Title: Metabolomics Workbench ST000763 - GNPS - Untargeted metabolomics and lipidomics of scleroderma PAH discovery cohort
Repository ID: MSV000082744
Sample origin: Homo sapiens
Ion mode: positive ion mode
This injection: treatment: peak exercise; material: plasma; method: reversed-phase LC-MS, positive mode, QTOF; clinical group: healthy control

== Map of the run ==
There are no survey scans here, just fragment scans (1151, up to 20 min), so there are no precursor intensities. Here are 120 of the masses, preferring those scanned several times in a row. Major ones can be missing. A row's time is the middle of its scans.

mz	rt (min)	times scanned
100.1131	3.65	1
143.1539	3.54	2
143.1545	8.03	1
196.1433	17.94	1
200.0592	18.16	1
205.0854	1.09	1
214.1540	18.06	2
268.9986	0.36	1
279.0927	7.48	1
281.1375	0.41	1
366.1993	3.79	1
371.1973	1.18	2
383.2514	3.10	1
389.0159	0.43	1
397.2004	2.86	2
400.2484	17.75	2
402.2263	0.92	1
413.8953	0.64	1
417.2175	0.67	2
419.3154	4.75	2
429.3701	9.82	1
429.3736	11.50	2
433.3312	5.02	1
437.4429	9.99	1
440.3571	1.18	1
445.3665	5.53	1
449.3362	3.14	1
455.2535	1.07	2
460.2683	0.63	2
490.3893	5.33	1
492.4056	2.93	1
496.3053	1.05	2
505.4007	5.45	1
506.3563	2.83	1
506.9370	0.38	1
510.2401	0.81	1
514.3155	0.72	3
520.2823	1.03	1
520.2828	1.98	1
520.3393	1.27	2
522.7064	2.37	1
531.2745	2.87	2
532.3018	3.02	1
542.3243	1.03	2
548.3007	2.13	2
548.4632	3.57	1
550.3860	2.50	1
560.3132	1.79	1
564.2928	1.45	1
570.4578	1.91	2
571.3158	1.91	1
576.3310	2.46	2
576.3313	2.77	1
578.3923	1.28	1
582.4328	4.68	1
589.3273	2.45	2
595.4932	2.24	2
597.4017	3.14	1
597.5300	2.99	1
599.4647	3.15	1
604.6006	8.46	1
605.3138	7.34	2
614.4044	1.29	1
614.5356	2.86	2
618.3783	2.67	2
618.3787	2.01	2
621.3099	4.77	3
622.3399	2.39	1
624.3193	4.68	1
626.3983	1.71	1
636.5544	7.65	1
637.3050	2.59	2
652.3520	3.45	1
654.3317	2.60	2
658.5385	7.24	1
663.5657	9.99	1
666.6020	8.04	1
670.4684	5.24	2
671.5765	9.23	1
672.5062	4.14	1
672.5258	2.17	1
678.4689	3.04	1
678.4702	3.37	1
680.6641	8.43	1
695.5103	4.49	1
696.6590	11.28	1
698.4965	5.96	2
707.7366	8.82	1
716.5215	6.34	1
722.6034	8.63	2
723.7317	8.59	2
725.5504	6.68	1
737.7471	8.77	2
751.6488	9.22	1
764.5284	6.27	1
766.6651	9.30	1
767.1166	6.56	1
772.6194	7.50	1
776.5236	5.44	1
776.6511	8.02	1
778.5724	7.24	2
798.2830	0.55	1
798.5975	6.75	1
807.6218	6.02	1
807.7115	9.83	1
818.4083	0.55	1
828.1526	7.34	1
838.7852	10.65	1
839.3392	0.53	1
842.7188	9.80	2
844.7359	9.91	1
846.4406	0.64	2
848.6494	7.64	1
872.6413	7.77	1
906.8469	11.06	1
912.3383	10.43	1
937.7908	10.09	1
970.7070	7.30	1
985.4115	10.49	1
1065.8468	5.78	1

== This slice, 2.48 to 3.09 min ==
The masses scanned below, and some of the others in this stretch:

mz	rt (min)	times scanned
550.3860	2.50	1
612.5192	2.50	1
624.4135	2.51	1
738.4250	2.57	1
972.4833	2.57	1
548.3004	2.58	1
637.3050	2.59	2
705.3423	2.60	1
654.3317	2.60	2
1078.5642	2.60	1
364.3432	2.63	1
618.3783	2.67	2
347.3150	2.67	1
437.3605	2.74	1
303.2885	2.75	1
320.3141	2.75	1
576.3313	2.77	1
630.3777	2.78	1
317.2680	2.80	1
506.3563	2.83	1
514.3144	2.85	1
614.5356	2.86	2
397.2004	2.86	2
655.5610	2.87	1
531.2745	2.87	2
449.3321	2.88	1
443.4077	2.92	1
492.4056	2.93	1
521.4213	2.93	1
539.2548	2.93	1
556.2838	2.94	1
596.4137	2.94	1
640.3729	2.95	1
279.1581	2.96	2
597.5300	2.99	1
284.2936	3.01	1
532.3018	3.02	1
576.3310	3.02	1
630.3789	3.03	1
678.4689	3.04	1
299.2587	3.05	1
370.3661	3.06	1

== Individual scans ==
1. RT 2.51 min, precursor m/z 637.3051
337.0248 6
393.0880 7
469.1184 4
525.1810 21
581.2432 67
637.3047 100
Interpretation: Best ion formula, uncertain: C33H51O8P2+. This ion alone may not settle the call. Confidence 0.76.
Annotated peaks: m/z 637.3047 precursor; m/z 581.2432 C29H43O8P2+ (loss of C4H8); m/z 525.1810 C25H35O8P2+; m/z 469.1184 C21H27O8P2+; m/z 393.0880 C15H23O8P2+

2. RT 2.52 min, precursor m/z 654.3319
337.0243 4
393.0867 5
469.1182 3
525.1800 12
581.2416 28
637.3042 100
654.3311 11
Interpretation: Tentatively CC(C)(C)c1ccc(OP2(=O)OCC3(CO2)COP(=O)(Oc2ccc(C(C)(C)C)cc2C(C)(C)C)OC3)c(C(C)(C)C)c1 (C33H50O8P2, [M+NH4]+). Confidence 0.63.
Chance of each structure for C33H50O8P2 [M+NH4]+: CC(C)(C)c1ccc(OP2(=O)OCC3(CO2)COP(=O)(Oc2ccc(C(C)(C)C)cc2C(C)(C)C)OC3)c(C(C)(C)C)c1 0.63; something else 0.37
Annotated peaks: m/z 654.3311 precursor; m/z 637.3042 C33H51O8P2+ (loss of NH3); m/z 581.2416 C29H43O8P2+ (loss of C4H11N); m/z 525.1800 C25H35O8P2+; m/z 393.0867 C15H23O8P2+

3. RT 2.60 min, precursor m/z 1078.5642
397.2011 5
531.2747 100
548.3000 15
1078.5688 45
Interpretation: Best ion formula, uncertain: C66H80NO12+. This ion alone may not settle the call. Some main peaks are unassigned, so the spectrum may be mixed.

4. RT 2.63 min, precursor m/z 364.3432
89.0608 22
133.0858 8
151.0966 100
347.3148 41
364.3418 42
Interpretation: [M+NH4]+ of C20H42O4; probably 2-[2-(2-tetradecoxyethoxy)ethoxy]ethanol, CCCCCCCCCCCCCCOCCOCCOCCO or a near isomer. Confidence 0.72. Likely class: Organooxygen compounds.
Annotated peaks: m/z 364.3418 precursor; m/z 347.3148 C20H43O4+ (loss of NH3); m/z 151.0966 C6H15O4+

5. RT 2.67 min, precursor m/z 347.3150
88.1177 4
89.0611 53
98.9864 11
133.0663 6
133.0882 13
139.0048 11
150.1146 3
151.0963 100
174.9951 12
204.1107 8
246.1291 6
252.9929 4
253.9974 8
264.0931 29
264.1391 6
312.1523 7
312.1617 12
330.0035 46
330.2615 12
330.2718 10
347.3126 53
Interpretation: Elutes with scan 4, and together they fit one molecule, C20H42O4, as [M+NH4]+ there and [M+H]+ here. Tentatively 2-[2-(2-tetradecoxyethoxy)ethoxy]ethanol, CCCCCCCCCCCCCCOCCOCCOCCO or a related isomer (C20H42O4, [M+H]+). Confidence 0.64. Likely class: Organooxygen compounds.
Annotated peaks: m/z 347.3126 precursor; m/z 151.0963 C6H15O4+

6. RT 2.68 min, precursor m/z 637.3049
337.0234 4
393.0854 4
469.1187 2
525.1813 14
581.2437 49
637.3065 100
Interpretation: Elutes with scan 2, and the two masses fit one molecule, C33H50O8P2, as [M+NH4]+ there and [M+H]+ here. The ion is then C33H51O8P2+.
Annotated peaks: m/z 637.3065 precursor; m/z 581.2437 C29H43O8P2+ (loss of C4H8); m/z 525.1813 C25H35O8P2+; m/z 469.1187 C21H27O8P2+; m/z 393.0854 C15H23O8P2+

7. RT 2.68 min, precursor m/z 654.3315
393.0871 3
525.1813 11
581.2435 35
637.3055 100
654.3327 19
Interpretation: Best ion formula, uncertain: C33H54NO8P2+. Confidence 0.51.
Chance of each structure for C33H50O8P2 [M+NH4]+: CC(C)(C)c1ccc(OP2(=O)OCC3(CO2)COP(=O)(Oc2ccc(C(C)(C)C)cc2C(C)(C)C)OC3)c(C(C)(C)C)c1 0.38; something else 0.62
Annotated peaks: m/z 654.3327 precursor; m/z 637.3055 C33H51O8P2+ (loss of NH3); m/z 581.2435 C29H43O8P2+ (loss of C4H11N); m/z 525.1813 C25H35O8P2+

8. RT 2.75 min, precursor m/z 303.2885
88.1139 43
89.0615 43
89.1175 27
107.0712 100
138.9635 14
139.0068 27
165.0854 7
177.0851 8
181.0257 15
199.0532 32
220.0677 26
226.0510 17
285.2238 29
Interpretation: Ion formula C18H39O3+; adduct and structure open. This ion alone may not settle the call.

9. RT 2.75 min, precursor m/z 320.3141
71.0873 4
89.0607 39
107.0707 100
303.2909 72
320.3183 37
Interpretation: Tentatively 2-(2-tetradecoxyethoxy)ethanol, CCCCCCCCCCCCCCOCCOCCO or a related isomer (C18H38O3, [M+NH4]+). Confidence 0.62.
Annotated peaks: m/z 320.3183 precursor; m/z 303.2909 C18H39O3+ (loss of NH3); m/z 107.0707 C4H11O3+

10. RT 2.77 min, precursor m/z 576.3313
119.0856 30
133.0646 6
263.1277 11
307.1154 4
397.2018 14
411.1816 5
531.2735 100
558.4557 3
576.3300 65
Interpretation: Candidate ion formulas, none certain: C35H46NO6+, score 0.18. Mass differences fit C2H7N to 531.2735. Small ions: 119.0856 C9H11+.

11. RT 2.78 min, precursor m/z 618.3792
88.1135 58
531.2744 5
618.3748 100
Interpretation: Candidate ion formulas, none certain: C38H52NO6+, score 0.12. Small ions: 88.1135 C5H14N+.

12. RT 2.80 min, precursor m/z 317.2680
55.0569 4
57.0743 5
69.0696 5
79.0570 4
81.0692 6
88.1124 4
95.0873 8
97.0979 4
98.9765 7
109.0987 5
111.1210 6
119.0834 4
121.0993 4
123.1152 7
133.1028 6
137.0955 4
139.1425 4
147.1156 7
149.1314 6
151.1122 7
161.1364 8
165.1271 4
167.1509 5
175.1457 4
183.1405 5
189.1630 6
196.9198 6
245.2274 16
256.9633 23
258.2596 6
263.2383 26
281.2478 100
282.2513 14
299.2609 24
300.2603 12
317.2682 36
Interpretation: Ion C18H37O4+, likely [M+H]+ of C18H36O4; structure open. Confidence 0.97. Likely class: Fatty Acyls.
Chance of each structure for C18H36O4 [M+H]+: 9,10-Dihydroxystearic acid, CCCCCCCCC(O)C(O)CCCCCCCC(=O)O 0.25; 9,18-dihydroxyoctadecanoic acid, O=C(O)CCCCCCCC(O)CCCCCCCCCO 0.17; 10,18-dihydroxyoctadecanoic acid, O=C(O)CCCCCCCCC(O)CCCCCCCCO 0.06; 10,11-dihydroxy stearic acid, CCCCCCCC(O)C(O)CCCCCCCCC(=O)O 0.04; something else 0.48
Annotated peaks: m/z 317.2682 precursor; m/z 299.2609 C18H35O3+ (loss of H2O); m/z 281.2478 C18H33O2+ (loss of 2 H2O); m/z 263.2383 C18H31O+ (loss of 3 H2O); m/z 245.2274 C18H29+; m/z 165.1271 C11H17O+; m/z 151.1122 C10H15O+; m/z 149.1314 C11H17+; m/z 137.0955 C9H13O+; m/z 133.1028 C10H13+; m/z 81.0692 C6H9+; m/z 69.0696 C5H9+

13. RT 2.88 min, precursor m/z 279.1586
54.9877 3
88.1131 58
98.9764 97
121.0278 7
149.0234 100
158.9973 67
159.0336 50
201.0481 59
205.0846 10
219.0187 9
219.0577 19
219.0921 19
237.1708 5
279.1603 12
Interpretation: Likely calcium adduct ion: CaC10H27N2O4+. Confidence 0.73.

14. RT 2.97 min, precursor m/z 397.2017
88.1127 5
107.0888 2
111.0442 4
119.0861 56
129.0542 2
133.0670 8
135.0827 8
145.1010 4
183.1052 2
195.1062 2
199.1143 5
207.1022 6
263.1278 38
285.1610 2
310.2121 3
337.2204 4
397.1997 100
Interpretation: Ion formula C24H29O5+; adduct and structure open. Confidence 0.94.
Chance of each structure for C24H30O6 [M+H-H2O]+: Dimethyldibenzylidene sorbitol, Cc1ccc(C2OC3COC(c4ccc(C)c(C)c4)OC3C(C(O)CO)O2)cc1C 0.21; Cc1ccc(C)c(C2OC3COC(c4cc(C)ccc4C)OC3C(C(O)CO)O2)c1 0.04; something else 0.75
Annotated peaks: m/z 397.1997 precursor; m/z 263.1278 C15H19O4+; m/z 207.1022 C12H15O3+; m/z 145.1010 C11H13+; m/z 119.0861 C9H11+; m/z 111.0442 C6H7O2+

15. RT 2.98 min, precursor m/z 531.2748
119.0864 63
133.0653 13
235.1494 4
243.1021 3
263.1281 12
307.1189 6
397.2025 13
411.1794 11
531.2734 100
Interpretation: Candidate ion formulas, none certain: C33H39O6+, score 0.11. Small ions: 119.0864 C9H11+.

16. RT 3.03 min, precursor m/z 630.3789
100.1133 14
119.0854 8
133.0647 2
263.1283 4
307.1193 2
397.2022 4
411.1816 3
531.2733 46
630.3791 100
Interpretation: Candidate ion formulas, none certain: C39H52NO6+, score 0.12. Small ions: 100.1133 C6H14N+.

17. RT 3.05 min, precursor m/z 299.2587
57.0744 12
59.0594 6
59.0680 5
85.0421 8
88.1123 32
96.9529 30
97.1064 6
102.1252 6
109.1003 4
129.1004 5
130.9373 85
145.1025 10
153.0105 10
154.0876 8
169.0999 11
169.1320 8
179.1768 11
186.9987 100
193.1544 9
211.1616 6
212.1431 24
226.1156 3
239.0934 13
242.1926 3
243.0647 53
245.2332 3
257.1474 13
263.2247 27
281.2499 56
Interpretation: Best ion formula, uncertain: C18H35O3+. This spectrum alone may not be enough to confirm it. Some main peaks are unassigned, so the spectrum may be mixed.

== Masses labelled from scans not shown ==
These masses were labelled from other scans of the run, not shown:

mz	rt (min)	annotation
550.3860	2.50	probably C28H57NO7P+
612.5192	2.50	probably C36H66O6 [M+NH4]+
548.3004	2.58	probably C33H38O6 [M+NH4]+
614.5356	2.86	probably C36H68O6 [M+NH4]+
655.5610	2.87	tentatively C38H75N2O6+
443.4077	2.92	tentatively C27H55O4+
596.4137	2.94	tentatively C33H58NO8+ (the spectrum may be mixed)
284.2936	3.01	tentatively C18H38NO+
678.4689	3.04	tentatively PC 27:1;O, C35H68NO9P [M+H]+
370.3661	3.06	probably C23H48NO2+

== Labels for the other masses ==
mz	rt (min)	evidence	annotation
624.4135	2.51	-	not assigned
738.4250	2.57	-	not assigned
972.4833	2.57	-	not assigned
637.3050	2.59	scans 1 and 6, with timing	probably [M+H]+ of the molecule that gives 654.3317 (C33H50O8P2), usually a lab contaminant
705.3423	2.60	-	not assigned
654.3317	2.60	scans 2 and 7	tentatively CC(C)(C)c1ccc(OP2(=O)OCC3(CO2)COP(=O)(Oc2ccc(C(C)(C)C)cc2C(C)(C)C)OC3)c(C(C)(C)C)c1, C33H50O8P2 [M+NH4]+, usually a lab contaminant
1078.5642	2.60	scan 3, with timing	probably [2M+NH4]+ of the molecule that gives 548.3004 (C33H38O6)
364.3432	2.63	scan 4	likely 2-[2-(2-tetradecoxyethoxy)ethoxy]ethanol or an isomer, C20H42O4 [M+NH4]+, usually a lab contaminant
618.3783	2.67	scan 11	not assigned
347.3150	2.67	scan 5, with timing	probably [M+H]+ of the molecule that gives 364.3432 (likely 2-[2-(2-tetradecoxyethoxy)ethoxy]ethanol or an isomer), usually a lab contaminant
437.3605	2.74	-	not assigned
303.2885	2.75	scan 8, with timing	probably [M+H]+ of the molecule that gives 320.3141 (tentatively 2-(2-tetradecoxyethoxy)ethanol or an isomer), usually a lab contaminant
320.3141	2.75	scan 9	tentatively 2-(2-tetradecoxyethoxy)ethanol or an isomer, C18H38O3 [M+NH4]+, usually a lab contaminant
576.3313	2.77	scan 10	not assigned
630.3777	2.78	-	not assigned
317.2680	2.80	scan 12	probably C18H36O4 [M+H]+
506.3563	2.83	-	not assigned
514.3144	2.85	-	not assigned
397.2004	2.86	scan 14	C24H29O5+
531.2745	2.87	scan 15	not assigned
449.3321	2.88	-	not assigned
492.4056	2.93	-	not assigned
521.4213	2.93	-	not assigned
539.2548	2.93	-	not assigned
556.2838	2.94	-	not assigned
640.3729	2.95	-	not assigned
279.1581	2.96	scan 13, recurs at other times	probably a calcium adduct ion (perhaps background, or a peak's tail)
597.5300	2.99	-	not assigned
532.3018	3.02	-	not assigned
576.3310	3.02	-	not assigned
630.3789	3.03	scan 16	not assigned
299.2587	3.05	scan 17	tentatively C18H35O3+ (the spectrum may be mixed)

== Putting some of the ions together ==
- At 2.58 min, 2 masses probably come from one molecule, C33H38O6: 548.3004 [M+NH4]+ and 1078.5642 [2M+NH4]+.
- At 2.60 min, 2 masses probably come from one molecule, tentatively CC(C)(C)c1ccc(OP2(=O)OCC3(CO2)COP(=O)(Oc2ccc(C(C)(C)C)cc2C(C)(C)C)OC3)c(C(C)(C)C)c1 (C33H50O8P2), usually a lab contaminant: 654.3317 [M+NH4]+ and 637.3050 [M+H]+.
- At 2.63 min, 2 masses probably come from one molecule, likely 2-[2-(2-tetradecoxyethoxy)ethoxy]ethanol or an isomer (C20H42O4), usually a lab contaminant: 364.3432 [M+NH4]+ and 347.3150 [M+H]+.
- At 2.75 min, 2 masses probably come from one molecule, tentatively 2-(2-tetradecoxyethoxy)ethanol or an isomer (C18H38O3), usually a lab contaminant: 320.3141 [M+NH4]+ and 303.2885 [M+H]+.